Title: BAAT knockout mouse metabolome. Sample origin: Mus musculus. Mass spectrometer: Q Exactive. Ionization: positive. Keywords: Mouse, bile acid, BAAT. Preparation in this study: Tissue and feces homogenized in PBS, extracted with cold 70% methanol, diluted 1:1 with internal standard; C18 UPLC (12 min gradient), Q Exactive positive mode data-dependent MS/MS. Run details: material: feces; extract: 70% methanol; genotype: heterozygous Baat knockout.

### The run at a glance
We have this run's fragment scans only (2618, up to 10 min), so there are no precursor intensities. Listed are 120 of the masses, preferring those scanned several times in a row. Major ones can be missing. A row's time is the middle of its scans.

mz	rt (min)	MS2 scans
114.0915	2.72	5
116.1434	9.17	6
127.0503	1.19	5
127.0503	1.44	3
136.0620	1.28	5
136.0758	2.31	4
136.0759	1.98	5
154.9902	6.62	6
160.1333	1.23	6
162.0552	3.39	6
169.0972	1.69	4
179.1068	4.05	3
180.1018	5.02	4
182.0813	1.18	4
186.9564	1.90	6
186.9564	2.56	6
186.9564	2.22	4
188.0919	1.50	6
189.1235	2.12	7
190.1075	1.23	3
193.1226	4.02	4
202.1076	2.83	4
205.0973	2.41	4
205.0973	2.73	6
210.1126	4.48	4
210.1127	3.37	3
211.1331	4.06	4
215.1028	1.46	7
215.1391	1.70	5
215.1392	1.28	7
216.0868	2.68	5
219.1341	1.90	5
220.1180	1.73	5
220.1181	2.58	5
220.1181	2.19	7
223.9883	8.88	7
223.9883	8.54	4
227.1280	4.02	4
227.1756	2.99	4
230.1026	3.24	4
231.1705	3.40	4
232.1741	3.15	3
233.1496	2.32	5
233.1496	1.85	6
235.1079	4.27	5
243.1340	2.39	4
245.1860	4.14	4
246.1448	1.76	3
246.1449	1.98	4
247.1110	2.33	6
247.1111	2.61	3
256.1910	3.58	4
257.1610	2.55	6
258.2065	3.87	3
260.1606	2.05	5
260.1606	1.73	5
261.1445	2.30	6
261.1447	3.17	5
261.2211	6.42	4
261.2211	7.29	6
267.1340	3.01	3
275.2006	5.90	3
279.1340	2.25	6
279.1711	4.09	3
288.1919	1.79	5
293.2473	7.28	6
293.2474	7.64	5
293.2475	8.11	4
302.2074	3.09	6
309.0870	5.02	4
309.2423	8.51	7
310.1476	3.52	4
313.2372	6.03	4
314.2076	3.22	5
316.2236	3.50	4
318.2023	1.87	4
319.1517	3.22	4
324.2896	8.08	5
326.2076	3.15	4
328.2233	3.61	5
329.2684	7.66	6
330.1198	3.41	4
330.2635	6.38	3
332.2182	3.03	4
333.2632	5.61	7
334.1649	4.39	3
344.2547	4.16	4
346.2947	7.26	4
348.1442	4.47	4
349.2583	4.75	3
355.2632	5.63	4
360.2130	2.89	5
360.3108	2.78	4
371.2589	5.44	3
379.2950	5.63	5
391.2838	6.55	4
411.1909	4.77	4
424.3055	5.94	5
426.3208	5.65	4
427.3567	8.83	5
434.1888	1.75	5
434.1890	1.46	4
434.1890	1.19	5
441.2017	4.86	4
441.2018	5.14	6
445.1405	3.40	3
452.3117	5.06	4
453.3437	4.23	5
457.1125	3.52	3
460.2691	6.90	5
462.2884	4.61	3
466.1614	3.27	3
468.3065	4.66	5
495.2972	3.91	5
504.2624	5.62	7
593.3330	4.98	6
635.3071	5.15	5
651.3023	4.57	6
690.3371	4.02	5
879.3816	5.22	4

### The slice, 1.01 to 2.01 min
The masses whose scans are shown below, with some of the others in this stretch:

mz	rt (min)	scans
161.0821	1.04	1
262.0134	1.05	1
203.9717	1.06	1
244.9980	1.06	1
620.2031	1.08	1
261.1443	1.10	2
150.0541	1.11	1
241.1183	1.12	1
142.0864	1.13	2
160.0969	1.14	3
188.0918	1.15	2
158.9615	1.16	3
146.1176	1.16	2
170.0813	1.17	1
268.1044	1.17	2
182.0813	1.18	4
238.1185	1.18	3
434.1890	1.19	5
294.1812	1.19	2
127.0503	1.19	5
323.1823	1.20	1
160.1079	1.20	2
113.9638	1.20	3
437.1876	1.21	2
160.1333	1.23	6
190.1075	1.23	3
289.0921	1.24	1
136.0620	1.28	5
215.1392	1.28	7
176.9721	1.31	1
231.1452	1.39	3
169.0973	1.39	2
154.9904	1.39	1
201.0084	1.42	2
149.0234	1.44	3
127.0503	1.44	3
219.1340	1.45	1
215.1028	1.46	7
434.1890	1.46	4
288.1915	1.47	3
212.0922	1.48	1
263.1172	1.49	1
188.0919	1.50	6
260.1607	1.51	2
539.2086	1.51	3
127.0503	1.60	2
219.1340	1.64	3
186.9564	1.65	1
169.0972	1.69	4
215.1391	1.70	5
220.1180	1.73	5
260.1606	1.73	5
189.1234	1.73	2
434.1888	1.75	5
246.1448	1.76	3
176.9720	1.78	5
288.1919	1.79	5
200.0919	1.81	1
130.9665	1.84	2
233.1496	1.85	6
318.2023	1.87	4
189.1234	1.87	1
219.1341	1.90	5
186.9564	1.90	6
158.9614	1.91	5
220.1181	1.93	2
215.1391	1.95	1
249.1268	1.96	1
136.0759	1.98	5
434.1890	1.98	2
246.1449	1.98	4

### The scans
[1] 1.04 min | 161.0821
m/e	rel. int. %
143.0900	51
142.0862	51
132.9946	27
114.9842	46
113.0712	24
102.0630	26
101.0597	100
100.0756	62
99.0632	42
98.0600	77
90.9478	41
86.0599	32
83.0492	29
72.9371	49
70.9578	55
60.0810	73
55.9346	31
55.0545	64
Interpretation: The ion is C8H9N4+. This scan alone may not settle the call. Much of the strong signal is not assigned to this ion.

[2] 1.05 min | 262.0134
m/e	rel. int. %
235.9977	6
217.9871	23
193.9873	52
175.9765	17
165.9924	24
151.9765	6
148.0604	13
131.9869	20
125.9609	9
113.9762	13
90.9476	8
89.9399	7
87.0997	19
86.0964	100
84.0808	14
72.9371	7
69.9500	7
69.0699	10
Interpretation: Likely inorganic or metal-containing ion. (p = 0.80)

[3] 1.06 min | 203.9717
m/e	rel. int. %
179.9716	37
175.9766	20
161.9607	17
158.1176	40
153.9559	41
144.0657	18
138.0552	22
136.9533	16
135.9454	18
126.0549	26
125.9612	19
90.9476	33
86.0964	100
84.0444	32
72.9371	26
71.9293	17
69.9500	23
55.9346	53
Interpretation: Losses from the precursor: CO to 175.9766, C2H2O to 161.9607, C5H8O4 to 71.9293. No formula scored well. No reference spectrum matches.

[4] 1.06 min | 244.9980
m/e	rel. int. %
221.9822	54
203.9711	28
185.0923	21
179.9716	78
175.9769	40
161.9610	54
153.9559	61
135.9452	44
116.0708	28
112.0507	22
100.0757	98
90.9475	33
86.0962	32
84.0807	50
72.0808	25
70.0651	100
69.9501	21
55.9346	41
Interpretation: Likely inorganic or metal-containing ion. This scan alone may not settle the call. (p = 0.78)

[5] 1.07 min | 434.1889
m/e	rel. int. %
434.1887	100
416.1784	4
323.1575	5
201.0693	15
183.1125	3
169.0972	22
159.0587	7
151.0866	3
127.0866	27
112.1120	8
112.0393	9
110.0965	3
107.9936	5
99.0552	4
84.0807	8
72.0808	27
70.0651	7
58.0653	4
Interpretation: Ion C17H32N5O4S2+, likely [M+H]+ of C17H31N5O4S2; structure open. (p = 0.85). Class: Carboxylic acids and derivatives.
Peak assignments: m/z 58.0653 C3H8N+; m/z 70.0651 C4H8N+; m/z 72.0808 C4H10N+; m/z 84.0807 C5H10N+; m/z 99.0552 C4H7N2O+; m/z 107.9936 C2H6NS2+; m/z 110.0965 C7H12N+; m/z 112.0393 C5H6NO2+; m/z 112.1120 C7H14N+; m/z 127.0866 C6H11N2O+; m/z 151.0866 C8H11N2O+; m/z 159.0587 C6H11N2OS+; m/z 169.0972 C8H13N2O2+; m/z 183.1125 C9H15N2O2+; m/z 323.1575 C12H27N4O2S2+; m/z 416.1784 C17H30N5O3S2+; m/z 434.1887 precursor

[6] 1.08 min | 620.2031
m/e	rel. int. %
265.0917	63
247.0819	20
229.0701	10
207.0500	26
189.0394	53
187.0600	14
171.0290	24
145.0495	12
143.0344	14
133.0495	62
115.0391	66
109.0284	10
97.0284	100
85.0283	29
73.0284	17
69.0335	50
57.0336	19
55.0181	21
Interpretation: Ion C22H38NO19+, likely [M+NH4]+ of C22H34O19; structure open. (p = 0.84). Class: Organooxygen compounds.
Peak assignments: m/z 55.0181 C3H3O+; m/z 57.0336 C3H5O+; m/z 69.0335 C4H5O+; m/z 73.0284 C3H5O2+; m/z 85.0283 C4H5O2+; m/z 97.0284 C5H5O2+; m/z 109.0284 C6H5O2+; m/z 115.0391 C5H7O3+; m/z 133.0495 C5H9O4+; m/z 143.0344 C6H7O4+; m/z 145.0495 C6H9O4+; m/z 171.0290 C7H7O5+; m/z 187.0600 C8H11O5+; m/z 189.0394 C7H9O6+; m/z 207.0500 C7H11O7+; m/z 229.0701 C10H13O6+; m/z 247.0819 C10H15O7+; m/z 265.0917 C10H17O8+
Structure candidates for C22H34O19 [M+NH4]+, most likely first: Ribocitrin, O=C(O)CCC(CC(=O)O)(OC1OC(CO)C(OC2OC(CO)C(O)C2OC2OC(CO)C(O)C2O)C1O)C(=O)O: 43%; O=C(O)CCC(CC(=O)O)(OC1OC(CO)C(OC2OC(CO)C(O)C2O)C1OC1OC(CO)C(O)C1O)C(=O)O: 11%; other: 46%

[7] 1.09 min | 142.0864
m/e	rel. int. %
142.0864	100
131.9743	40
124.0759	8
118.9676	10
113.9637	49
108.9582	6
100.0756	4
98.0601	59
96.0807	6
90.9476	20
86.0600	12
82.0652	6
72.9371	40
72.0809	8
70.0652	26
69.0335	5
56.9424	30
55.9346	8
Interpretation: The ion is C7H12NO2+.

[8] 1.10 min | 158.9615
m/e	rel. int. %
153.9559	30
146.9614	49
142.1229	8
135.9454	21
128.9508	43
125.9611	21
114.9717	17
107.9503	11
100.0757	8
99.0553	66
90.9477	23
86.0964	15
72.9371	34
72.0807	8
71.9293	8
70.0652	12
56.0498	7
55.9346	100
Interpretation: Likely salt cluster ion. (p = 0.80)

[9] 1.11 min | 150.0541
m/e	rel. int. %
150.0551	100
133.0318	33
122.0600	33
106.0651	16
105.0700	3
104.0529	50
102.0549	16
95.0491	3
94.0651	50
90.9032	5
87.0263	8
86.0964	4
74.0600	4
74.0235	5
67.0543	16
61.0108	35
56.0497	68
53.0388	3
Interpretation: The ion is C8H8NO2+.

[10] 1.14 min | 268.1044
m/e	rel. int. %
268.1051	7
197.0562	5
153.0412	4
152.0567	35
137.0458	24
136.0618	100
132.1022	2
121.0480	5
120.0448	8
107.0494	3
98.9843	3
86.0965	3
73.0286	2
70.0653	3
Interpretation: [M+H]+ of C10H13N5O4; best candidate, uncertain: Adenosine, Nc1ncnc2c1ncn2C1OC(CO)C(O)C1O. (p = 0.66). Class: Purine nucleosides.
Peak assignments: m/z 120.0448 C7H6NO+; m/z 136.0618 C5H6N5+; m/z 137.0458 C5H5N4O+; m/z 152.0567 C5H6N5O+; m/z 197.0562 C8H9N2O4+; m/z 268.1051 precursor
Structure candidates for C10H13N5O4 [M+H]+, most likely first: Adenosine, Nc1ncnc2c1ncn2C1OC(CO)C(O)C1O: 66%; other: 34%

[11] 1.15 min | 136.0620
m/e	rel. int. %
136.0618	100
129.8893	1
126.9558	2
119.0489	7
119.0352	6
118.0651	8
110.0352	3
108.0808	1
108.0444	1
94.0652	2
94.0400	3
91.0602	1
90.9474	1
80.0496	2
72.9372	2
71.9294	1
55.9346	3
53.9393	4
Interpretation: The ion is C5H6N5+.

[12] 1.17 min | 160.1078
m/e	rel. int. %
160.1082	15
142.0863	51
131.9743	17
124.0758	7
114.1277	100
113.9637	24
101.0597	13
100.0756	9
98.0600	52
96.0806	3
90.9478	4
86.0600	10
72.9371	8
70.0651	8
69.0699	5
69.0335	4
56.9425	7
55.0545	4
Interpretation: Ion C6H14N3O2+, likely [M+H]+ of C6H13N3O2; structure open. Much of the strong signal is not assigned to this ion.

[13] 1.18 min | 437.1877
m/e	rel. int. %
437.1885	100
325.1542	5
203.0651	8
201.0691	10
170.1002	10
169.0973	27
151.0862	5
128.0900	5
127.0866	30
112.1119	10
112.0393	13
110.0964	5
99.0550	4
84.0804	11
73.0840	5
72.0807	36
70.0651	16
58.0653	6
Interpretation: Low-mass fragments fit 169.0973 C8H13N2O2+, 151.0862 C8H11N2O+, 127.0866 C6H11N2O+, 112.1119 C7H14N+, 112.0393 C5H6NO2+, 110.0964 C7H12N+, 99.0550 C4H7N2O+, 84.0804 C5H10N+, 72.0807 C4H10N+, 70.0651 C4H8N+, 58.0653 C3H8N+. Often a marker: 84.0804 (lysine or pipecolate immonium), 70.0651 (proline immonium); isomers are possible. Candidate ion formulas, none certain: C18H34N2O6PS+, score 0.34. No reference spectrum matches.

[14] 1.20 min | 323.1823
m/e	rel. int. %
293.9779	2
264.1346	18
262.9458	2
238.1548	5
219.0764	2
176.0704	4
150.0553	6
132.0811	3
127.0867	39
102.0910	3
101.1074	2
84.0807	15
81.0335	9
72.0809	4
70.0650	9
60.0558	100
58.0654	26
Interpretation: Best ion formula, uncertain: C14H23N6O3+. (p = 0.58).
Peak assignments: m/z 58.0654 C3H8N+; m/z 70.0650 C4H8N+; m/z 81.0335 C5H5O+; m/z 84.0807 C5H10N+; m/z 127.0867 C6H11N2O+; m/z 150.0553 C8H8NO2+; m/z 238.1548 C12H20N3O2+; m/z 264.1346 C13H18N3O3+

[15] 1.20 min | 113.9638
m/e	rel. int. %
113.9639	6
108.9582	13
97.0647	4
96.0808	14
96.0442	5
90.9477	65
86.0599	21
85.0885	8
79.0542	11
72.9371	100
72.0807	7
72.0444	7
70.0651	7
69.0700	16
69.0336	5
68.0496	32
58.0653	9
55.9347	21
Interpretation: Reads as iron adduct ion (FeC2H4NO+). (p = 0.97)

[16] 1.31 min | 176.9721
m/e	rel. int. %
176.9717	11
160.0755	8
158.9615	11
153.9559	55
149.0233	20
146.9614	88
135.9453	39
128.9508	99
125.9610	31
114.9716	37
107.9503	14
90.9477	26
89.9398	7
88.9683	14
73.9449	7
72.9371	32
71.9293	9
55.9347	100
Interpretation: Likely inorganic or metal-containing ion. (p = 0.80)

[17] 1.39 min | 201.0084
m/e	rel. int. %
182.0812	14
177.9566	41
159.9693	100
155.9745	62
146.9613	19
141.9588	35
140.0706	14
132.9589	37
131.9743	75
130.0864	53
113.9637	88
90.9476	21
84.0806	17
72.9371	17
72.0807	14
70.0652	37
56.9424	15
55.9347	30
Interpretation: Likely inorganic or metal-containing ion. (p = 0.80)

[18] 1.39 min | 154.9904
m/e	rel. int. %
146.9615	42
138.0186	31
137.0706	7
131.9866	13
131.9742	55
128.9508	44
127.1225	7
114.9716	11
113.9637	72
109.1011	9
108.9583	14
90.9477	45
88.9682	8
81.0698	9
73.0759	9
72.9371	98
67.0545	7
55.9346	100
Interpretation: Likely inorganic or metal-containing ion. (p = 0.80)

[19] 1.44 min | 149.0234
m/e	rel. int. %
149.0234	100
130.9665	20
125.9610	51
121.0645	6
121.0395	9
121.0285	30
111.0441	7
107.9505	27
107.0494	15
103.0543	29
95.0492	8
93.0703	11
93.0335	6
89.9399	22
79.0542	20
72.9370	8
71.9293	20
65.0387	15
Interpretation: Likely inorganic or metal-containing ion. (p = 0.80)

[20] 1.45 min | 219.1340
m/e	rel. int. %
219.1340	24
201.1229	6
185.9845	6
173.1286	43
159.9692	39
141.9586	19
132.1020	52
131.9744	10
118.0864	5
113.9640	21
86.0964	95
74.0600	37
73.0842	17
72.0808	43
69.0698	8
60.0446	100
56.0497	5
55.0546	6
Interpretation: Likely Serylleucine, CC(C)CC(NC(=O)C(N)CO)C(=O)O or a close isomer (C9H18N2O4, [M+H]+). (p = 0.71). Class: Carboxylic acids and derivatives.
Peak assignments: m/z 55.0546 C4H7+; m/z 56.0497 C3H6N+; m/z 60.0446 C2H6NO+; m/z 69.0698 C5H9+; m/z 72.0808 C4H10N+; m/z 74.0600 C3H8NO+; m/z 86.0964 C5H12N+; m/z 118.0864 C5H12NO2+; m/z 132.1020 C6H14NO2+; m/z 173.1286 C8H17N2O2+; m/z 201.1229 C9H17N2O3+; m/z 219.1340 precursor
Structure candidates for C9H18N2O4 [M+H]+, most likely first: Serylleucine, CC(C)CC(NC(=O)C(N)CO)C(=O)O: 47%; Ser-Ile, CCC(C)C(NC(=O)C(N)CO)C(=O)O: 9%; other: 44%

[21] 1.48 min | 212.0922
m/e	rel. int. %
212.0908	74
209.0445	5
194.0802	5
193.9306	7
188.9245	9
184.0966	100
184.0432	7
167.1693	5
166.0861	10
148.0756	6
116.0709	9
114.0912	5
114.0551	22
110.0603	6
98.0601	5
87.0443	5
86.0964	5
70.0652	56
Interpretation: [M+H-H2O]+ of C10H15NO5; best candidate, uncertain: 1-(4-carboxybutanoyl)pyrrolidine-2-carboxylic acid, O=C(O)CCCC(=O)N1CCCC1C(=O)O. (p = 0.62).
Peak assignments: m/z 70.0652 C4H8N+; m/z 87.0443 C4H7O2+; m/z 98.0601 C5H8NO+; m/z 110.0603 C6H8NO+; m/z 114.0551 C5H8NO2+; m/z 114.0912 C6H12NO+; m/z 116.0709 C5H10NO2+; m/z 148.0756 C9H10NO+; m/z 166.0861 C9H12NO2+; m/z 184.0966 C9H14NO3+; m/z 194.0802 C10H12NO3+; m/z 212.0908 precursor
Structure candidates for C10H15NO5 [M+H-H2O]+, most likely first: 1-(4-carboxybutanoyl)pyrrolidine-2-carboxylic acid, O=C(O)CCCC(=O)N1CCCC1C(=O)O: 62%; other: 38%

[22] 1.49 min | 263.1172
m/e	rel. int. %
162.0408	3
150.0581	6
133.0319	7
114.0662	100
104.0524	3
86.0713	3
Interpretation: Tentatively CSCCC(NC(=O)CN(C)C(=N)N)C(=O)O or a related isomer (C9H18N4O3S, [M+H]+). (p = 0.68). Class: Carboxylic acids and derivatives.
Peak assignments: m/z 114.0662 C4H8N3O+; m/z 133.0319 C5H9O2S+; m/z 150.0581 C5H12NO2S+

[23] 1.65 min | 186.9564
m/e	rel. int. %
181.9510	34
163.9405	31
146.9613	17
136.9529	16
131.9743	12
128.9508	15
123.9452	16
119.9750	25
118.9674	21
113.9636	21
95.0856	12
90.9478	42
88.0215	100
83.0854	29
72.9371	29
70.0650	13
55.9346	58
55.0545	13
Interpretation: Likely inorganic or metal-containing ion. (p = 0.80)

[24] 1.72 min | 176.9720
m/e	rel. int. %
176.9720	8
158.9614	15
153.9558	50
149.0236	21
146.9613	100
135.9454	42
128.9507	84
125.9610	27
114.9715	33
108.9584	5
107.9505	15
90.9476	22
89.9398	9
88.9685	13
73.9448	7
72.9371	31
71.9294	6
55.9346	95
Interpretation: Likely inorganic or metal-containing ion. (p = 0.80)

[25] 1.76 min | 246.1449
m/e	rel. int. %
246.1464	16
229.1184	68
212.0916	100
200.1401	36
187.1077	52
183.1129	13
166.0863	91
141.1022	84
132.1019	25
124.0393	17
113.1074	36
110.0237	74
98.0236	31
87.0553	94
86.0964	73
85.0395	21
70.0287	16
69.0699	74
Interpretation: Ion C10H20N3O4+, likely [M+H]+ of C10H19N3O4; structure open. (p = 1.00). Class: Carboxylic acids and derivatives.
Peak assignments: m/z 69.0699 C5H9+; m/z 70.0287 C3H4NO+; m/z 85.0395 C3H5N2O+; m/z 86.0964 C5H12N+; m/z 87.0553 C3H7N2O+; m/z 98.0236 C4H4NO2+; m/z 110.0237 C5H4NO2+; m/z 113.1074 C6H13N2+; m/z 124.0393 C6H6NO2+; m/z 132.1019 C6H14NO2+; m/z 141.1022 C7H13N2O+; m/z 166.0863 C9H12NO2+; m/z 183.1129 C9H15N2O2+; m/z 187.1077 C8H15N2O3+; m/z 200.1401 C9H18N3O2+; m/z 229.1184 C10H17N2O4+; m/z 246.1464 precursor
Structure candidates for C10H19N3O4 [M+H]+, most likely first: Asparaginyl-Isoleucine, CCC(C)C(NC(=O)C(N)CC(N)=O)C(=O)O: 18%; Asn-Leu, CC(C)CC(NC(=O)C(N)CC(N)=O)C(=O)O: 4%; other: 78%

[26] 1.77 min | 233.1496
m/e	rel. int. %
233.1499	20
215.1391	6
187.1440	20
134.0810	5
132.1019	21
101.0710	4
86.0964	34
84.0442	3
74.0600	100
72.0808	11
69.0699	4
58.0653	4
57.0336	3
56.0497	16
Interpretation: Ion C10H21N2O4+, likely [M+H]+ of C10H20N2O4; structure open. (p = 0.98). Class: Carboxylic acids and derivatives.
Peak assignments: m/z 56.0497 C3H6N+; m/z 58.0653 C3H8N+; m/z 72.0808 C4H10N+; m/z 74.0600 C3H8NO+; m/z 86.0964 C5H12N+; m/z 132.1019 C6H14NO2+; m/z 134.0810 C5H12NO3+; m/z 187.1440 C9H19N2O2+; m/z 215.1391 C10H19N2O3+; m/z 233.1499 precursor

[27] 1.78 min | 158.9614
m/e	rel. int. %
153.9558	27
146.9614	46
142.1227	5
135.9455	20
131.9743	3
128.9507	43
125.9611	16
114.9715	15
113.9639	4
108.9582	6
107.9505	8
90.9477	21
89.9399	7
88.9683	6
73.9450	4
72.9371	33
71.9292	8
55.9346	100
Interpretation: Likely salt cluster ion. (p = 0.80)

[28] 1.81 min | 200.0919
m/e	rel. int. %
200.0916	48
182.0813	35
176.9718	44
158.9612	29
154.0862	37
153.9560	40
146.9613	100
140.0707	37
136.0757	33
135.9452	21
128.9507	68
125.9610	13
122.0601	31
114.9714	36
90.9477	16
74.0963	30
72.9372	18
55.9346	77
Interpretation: The ion is C9H14NO4+. This scan alone may not settle the call. Much of the strong signal is not assigned to this ion.

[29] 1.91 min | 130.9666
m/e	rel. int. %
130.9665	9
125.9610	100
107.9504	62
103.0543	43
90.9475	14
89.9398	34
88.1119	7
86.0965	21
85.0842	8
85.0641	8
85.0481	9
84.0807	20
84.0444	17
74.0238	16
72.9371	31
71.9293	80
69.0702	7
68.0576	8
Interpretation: Reads as iron adduct ion (FeC2H5NO2+). (p = 0.97)

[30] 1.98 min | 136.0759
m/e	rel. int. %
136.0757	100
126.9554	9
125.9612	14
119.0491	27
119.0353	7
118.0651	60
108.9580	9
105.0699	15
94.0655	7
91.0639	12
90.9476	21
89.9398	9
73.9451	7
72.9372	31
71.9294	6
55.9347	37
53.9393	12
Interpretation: The ion is C8H10NO+.

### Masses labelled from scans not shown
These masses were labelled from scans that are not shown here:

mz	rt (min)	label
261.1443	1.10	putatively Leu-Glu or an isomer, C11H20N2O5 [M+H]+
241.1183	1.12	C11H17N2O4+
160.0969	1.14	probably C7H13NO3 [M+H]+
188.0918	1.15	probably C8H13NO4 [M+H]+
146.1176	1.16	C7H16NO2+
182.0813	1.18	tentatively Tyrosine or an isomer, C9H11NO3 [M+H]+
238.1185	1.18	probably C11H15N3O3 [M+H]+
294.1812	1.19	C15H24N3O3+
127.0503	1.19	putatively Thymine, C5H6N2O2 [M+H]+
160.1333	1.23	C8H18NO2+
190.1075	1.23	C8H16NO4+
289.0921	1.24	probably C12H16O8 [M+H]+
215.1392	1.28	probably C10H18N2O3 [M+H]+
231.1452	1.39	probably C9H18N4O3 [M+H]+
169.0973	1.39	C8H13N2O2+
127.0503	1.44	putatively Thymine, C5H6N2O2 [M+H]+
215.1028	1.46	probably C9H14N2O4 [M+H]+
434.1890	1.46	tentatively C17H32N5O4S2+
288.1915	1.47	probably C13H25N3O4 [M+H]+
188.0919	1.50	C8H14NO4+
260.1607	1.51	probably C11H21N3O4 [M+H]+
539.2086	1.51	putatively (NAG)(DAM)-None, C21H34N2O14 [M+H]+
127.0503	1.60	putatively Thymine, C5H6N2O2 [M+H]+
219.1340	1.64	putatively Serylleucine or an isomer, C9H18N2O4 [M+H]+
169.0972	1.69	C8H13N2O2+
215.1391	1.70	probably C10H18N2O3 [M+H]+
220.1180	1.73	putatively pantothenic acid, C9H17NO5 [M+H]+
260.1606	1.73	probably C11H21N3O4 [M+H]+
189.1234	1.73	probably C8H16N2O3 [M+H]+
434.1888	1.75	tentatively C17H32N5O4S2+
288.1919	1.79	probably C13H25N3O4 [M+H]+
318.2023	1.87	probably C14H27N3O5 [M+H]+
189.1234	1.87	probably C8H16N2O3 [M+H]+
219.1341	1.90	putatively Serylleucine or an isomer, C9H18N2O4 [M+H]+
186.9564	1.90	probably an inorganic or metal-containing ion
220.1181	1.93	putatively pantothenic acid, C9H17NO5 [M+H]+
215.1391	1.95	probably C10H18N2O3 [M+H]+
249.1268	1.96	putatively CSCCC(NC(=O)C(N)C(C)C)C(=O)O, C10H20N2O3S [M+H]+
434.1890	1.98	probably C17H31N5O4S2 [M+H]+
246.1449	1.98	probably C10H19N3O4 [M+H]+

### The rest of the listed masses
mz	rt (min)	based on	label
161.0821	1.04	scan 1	probably C8H9N4+ (the spectrum may be mixed)
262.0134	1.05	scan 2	probably an inorganic or metal-containing ion
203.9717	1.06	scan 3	not assigned
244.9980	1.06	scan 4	probably an inorganic or metal-containing ion
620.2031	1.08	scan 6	probably C22H34O19 [M+NH4]+
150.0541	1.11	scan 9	probably C8H8NO2+
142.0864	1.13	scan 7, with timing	probably [M+H-H2O]+ of the molecule that gives 160.0969 (C7H13NO3)
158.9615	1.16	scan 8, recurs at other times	probably a salt cluster ion (perhaps background, or a peak's tail)
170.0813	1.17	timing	probably [M+H-H2O]+ of the molecule that gives 188.0918 (C8H13NO4)
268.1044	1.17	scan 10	tentatively Adenosine, C10H13N5O4 [M+H]+
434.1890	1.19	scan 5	probably C17H31N5O4S2 [M+H]+
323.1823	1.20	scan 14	tentatively C14H23N6O3+
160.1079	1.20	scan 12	probably C6H13N3O2 [M+H]+ (the spectrum may be mixed)
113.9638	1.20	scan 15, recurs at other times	probably an iron adduct ion (perhaps background, or a peak's tail)
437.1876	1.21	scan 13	not assigned
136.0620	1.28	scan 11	probably C5H6N5+
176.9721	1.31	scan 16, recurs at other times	probably an inorganic or metal-containing ion (perhaps background, or a peak's tail)
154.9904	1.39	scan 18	probably an inorganic or metal-containing ion
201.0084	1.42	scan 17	probably an inorganic or metal-containing ion
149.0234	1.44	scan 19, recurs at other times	probably an inorganic or metal-containing ion (perhaps background, or a peak's tail)
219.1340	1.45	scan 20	likely Serylleucine or an isomer, C9H18N2O4 [M+H]+
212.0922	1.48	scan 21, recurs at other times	tentatively 1-(4-carboxybutanoyl)pyrrolidine-2-carboxylic acid, C10H15NO5 [M+H-H2O]+ (perhaps background, or a peak's tail)
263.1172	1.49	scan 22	tentatively CSCCC(NC(=O)CN(C)C(=N)N)C(=O)O or an isomer, C9H18N4O3S [M+H]+
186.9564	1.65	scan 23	probably an inorganic or metal-containing ion
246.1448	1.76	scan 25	probably C10H19N3O4 [M+H]+
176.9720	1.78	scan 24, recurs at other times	probably an inorganic or metal-containing ion (perhaps background, or a peak's tail)
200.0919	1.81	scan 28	probably C9H14NO4+ (the spectrum may be mixed)
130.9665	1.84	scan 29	probably an iron adduct ion
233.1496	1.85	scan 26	probably C10H20N2O4 [M+H]+
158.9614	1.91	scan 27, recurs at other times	probably a salt cluster ion (perhaps background, or a peak's tail)
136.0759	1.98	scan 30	probably C8H10NO+

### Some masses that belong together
- At 1.14 min, 2 masses probably come from one molecule, C7H13NO3: 160.0969 [M+H]+ and 142.0864 [M+H-H2O]+.
- At 1.15 min, 2 masses probably come from one molecule, C8H13NO4: 188.0918 [M+H]+ and 170.0813 [M+H-H2O]+.